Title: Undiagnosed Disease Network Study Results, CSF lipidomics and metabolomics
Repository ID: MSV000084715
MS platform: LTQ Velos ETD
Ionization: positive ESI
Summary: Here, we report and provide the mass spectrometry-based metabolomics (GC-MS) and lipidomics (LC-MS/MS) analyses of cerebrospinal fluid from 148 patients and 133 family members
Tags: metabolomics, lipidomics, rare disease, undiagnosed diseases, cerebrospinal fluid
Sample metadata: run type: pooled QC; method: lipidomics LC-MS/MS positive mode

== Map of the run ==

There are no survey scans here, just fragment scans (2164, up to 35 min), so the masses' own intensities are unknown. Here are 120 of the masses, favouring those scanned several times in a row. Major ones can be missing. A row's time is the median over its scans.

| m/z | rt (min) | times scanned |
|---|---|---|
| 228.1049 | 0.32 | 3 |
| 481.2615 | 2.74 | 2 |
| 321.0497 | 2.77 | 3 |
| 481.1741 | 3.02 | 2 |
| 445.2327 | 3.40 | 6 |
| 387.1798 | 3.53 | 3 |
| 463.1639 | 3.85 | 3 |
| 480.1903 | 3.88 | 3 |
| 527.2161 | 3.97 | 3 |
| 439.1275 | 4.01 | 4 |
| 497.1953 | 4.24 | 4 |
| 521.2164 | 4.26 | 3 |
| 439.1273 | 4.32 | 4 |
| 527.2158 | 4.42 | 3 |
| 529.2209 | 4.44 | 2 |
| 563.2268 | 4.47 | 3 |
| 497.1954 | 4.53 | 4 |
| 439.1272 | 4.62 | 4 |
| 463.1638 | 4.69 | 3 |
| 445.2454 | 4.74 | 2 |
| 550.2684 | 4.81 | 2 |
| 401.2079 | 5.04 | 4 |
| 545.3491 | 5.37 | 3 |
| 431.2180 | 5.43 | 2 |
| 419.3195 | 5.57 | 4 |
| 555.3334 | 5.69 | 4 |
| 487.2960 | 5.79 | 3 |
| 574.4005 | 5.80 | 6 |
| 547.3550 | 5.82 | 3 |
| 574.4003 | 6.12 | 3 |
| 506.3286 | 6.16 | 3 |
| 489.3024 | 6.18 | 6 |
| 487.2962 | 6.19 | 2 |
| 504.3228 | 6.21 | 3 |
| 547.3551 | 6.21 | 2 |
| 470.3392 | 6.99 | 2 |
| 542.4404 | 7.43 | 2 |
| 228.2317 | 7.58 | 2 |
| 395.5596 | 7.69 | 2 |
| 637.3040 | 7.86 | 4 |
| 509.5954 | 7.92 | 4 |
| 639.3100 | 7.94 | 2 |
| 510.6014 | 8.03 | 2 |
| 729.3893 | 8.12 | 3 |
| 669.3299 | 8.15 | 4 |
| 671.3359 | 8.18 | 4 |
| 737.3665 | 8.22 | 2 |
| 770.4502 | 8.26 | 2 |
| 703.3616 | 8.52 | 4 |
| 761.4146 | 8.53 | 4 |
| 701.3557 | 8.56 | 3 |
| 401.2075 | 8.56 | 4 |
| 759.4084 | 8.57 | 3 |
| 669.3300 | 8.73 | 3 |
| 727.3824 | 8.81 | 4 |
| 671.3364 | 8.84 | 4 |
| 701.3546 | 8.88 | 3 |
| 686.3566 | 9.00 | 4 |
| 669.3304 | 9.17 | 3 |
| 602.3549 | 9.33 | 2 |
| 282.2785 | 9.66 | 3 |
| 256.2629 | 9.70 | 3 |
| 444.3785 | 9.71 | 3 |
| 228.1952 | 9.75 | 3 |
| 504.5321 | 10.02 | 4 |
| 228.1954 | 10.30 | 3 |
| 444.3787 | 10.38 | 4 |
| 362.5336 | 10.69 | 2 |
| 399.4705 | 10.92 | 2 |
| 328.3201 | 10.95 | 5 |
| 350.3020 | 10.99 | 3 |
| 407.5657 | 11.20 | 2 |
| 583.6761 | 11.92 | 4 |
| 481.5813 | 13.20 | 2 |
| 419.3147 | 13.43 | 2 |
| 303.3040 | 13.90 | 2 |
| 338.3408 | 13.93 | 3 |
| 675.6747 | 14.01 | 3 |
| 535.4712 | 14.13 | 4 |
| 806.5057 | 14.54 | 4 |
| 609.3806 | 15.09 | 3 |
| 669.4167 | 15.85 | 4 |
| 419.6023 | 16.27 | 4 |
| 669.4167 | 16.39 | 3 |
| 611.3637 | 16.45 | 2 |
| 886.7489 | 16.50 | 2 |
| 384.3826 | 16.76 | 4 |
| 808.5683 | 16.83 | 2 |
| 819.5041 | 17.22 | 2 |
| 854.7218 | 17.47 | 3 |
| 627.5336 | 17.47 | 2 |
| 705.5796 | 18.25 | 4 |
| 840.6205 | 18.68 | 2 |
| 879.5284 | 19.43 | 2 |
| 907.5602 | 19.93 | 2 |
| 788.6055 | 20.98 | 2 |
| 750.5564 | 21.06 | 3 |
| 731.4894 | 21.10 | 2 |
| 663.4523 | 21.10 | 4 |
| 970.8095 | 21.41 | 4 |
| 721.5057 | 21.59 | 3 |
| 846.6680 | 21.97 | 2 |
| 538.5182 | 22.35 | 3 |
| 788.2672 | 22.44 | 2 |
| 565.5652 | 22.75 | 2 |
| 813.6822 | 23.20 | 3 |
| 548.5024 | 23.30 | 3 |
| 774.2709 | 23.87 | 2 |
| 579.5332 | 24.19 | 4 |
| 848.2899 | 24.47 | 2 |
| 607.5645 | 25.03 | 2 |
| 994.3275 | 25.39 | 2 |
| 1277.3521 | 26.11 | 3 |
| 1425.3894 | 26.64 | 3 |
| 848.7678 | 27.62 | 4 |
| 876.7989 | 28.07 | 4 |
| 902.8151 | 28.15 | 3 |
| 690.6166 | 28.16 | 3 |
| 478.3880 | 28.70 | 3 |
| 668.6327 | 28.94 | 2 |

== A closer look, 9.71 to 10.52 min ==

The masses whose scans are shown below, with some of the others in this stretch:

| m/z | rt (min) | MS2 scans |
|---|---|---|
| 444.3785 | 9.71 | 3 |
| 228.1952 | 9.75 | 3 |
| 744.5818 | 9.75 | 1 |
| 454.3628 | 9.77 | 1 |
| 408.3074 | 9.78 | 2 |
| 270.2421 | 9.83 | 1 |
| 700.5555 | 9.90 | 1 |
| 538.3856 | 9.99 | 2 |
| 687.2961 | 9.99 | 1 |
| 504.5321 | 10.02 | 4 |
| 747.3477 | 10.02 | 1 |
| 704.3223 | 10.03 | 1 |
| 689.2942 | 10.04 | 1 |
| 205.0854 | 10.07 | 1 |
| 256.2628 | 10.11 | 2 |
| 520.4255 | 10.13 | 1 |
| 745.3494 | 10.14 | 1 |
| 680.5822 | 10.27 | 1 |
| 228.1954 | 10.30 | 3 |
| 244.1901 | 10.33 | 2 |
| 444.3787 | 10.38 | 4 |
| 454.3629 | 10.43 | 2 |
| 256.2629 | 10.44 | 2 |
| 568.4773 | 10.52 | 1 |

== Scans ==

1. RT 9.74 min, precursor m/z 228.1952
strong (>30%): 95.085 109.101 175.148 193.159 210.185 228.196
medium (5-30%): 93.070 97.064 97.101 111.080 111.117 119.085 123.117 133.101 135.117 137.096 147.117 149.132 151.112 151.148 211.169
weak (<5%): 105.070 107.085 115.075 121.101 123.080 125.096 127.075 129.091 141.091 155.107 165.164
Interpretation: Peaks explained: 210.185 C13H24NO+, 193.159 C13H21O+, 175.148 C13H19+, 95.085 C7H11+. Composition C13H26NO2+; not identified further. Likely class: Fatty Acyls.

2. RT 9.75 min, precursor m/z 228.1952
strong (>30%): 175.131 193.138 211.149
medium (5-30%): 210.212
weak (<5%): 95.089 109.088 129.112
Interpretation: Composition C13H26NO2+; not identified further. This scan alone may not settle the call. Some main peaks are unassigned, so the spectrum may be mixed.

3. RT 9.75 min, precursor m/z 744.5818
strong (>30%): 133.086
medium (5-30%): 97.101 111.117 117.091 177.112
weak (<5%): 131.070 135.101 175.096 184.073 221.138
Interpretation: Tentatively CCCCCCCCCCCCCCCCOCCOCCOCCOCCOCCOCCOCCOCCOCCOCCOCCO or a related isomer (C38H78O12, [M+NH4]+).

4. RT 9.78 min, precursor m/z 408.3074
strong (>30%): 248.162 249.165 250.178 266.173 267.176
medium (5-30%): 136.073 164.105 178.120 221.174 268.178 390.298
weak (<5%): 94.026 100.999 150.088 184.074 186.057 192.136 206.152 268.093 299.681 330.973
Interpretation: Losses from the precursor: H2O to 390.298. Ion formula probably C22H43NNaO4+. This ion alone may not settle the call.

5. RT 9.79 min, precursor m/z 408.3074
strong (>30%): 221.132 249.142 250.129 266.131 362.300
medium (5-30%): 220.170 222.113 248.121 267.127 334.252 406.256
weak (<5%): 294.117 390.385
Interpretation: Ion formula probably C22H43NNaO4+. This ion alone may not settle the call. Some main peaks are unassigned, so the spectrum may be mixed.

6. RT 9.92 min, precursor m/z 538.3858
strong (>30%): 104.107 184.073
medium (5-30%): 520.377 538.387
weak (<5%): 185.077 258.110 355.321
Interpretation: Assigned ions: 520.377 C27H55NO6P+, 184.073 C5H15NO4P+, 104.107 C5H14NO+. Level 3: LPC 19:0 | C27H56NO7P | [M+H]+.

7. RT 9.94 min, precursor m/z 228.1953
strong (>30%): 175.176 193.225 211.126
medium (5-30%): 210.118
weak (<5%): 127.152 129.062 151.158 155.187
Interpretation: Composition C13H26NO2+; not identified further. Some main peaks are unassigned, so the spectrum may be mixed.

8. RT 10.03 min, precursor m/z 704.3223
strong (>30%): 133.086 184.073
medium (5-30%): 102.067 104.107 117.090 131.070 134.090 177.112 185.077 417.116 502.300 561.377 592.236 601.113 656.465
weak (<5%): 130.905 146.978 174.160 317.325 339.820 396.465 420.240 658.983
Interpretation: Low-mass fragments fit 133.086 C6H13O3+, 131.070 C6H11O3+, 117.090 C6H13O2+, 104.107 C5H14NO+.

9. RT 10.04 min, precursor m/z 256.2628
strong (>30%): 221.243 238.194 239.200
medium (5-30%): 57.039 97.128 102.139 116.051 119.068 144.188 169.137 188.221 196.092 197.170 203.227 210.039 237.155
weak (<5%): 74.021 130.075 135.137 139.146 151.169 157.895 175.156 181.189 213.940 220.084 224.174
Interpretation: Ion formula probably C16H34NO+. Some main peaks are unassigned, so the spectrum may be mixed.

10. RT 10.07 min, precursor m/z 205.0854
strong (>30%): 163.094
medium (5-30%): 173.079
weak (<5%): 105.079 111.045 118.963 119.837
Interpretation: Ion formula probably C12H13O3+. This scan alone may not settle the call. Some main peaks are unassigned, so the spectrum may be mixed.

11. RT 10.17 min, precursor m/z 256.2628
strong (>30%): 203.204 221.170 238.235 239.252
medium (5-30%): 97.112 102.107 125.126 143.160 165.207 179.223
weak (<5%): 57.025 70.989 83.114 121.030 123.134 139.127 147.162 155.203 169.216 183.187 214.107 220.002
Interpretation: Ion formula probably C16H34NO+. Some main peaks are unassigned, so the spectrum may be mixed.

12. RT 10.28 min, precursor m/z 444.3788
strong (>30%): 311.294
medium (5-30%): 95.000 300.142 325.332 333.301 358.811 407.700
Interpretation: Reads as siloxane background ion. This scan alone may not settle the call.

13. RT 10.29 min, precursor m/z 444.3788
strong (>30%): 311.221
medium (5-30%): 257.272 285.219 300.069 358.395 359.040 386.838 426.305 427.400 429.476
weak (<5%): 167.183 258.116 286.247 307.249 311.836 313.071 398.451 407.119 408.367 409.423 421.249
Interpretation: Reads as siloxane background ion. This scan alone may not settle the call.

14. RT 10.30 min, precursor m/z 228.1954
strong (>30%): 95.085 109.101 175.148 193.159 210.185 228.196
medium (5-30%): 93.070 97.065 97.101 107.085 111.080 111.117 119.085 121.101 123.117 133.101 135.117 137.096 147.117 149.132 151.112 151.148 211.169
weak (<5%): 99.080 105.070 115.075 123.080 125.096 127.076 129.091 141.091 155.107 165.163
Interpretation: Peaks explained: 211.169 C13H23O2+, 210.185 C13H24NO+, 193.159 C13H21O+, 175.148 C13H19+, 109.101 C8H13+, 95.085 C7H11+. Composition C13H26NO2+; not identified further.

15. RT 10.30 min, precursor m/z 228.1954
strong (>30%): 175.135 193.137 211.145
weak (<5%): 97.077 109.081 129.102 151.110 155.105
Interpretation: Ion formula probably C13H26NO2+. This scan alone may not settle the call. Some main peaks are unassigned, so the spectrum may be mixed.

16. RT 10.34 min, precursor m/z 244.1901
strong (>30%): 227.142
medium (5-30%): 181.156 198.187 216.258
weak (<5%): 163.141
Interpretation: Composition C13H26NO3+; not identified further. This scan alone may not settle the call. Some main peaks are unassigned, so the spectrum may be mixed.

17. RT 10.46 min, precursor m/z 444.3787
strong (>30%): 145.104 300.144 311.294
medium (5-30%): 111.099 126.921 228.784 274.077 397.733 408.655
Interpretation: Reads as siloxane background ion. This scan alone may not settle the call.

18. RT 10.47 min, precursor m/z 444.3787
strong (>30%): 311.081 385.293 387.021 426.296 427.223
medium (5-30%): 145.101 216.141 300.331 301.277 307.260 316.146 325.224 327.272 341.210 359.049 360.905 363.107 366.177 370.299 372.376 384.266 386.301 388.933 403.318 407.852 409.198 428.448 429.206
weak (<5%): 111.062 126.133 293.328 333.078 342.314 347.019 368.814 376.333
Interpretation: Reads as siloxane background ion. This scan alone may not settle the call.

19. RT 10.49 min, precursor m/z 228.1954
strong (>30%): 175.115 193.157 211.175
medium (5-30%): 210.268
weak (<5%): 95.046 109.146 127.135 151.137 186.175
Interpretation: Ion formula probably C13H26NO2+. Some main peaks are unassigned, so the spectrum may be mixed.

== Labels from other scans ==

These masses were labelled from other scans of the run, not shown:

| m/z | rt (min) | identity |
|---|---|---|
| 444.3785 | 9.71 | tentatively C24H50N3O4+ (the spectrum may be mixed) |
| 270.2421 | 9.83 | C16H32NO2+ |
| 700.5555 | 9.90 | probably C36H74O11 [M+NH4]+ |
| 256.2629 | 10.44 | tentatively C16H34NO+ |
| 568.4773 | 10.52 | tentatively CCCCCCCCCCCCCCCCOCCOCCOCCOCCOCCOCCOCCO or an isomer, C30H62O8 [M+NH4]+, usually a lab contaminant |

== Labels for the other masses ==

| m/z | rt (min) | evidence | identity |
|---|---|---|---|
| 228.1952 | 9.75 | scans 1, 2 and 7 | C13H26NO2+ |
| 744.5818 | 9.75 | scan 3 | tentatively CCCCCCCCCCCCCCCCOCCOCCOCCOCCOCCOCCOCCOCCOCCOCCOCCO or an isomer, C38H78O12 [M+NH4]+, usually a lab contaminant |
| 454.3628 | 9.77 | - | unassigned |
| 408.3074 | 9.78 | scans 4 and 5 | tentatively C22H43NNaO4+ |
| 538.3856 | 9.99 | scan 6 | LPC 19:0, C27H56NO7P [M+H]+ |
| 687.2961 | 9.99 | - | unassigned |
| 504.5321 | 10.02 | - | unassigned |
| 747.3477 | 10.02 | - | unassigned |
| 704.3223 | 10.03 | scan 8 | unassigned |
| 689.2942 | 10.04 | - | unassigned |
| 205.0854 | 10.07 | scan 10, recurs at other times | tentatively C12H13O3+ (the spectrum may be mixed) (perhaps background, or a peak's tail) |
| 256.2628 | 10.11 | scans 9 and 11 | tentatively C16H34NO+ (the spectrum may be mixed) |
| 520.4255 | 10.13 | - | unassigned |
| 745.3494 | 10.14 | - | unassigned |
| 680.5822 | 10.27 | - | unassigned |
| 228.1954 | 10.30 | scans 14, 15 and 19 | C13H26NO2+ |
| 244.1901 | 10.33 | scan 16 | probably C13H26NO3+ (the spectrum may be mixed) |
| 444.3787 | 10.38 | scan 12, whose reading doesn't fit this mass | unassigned |
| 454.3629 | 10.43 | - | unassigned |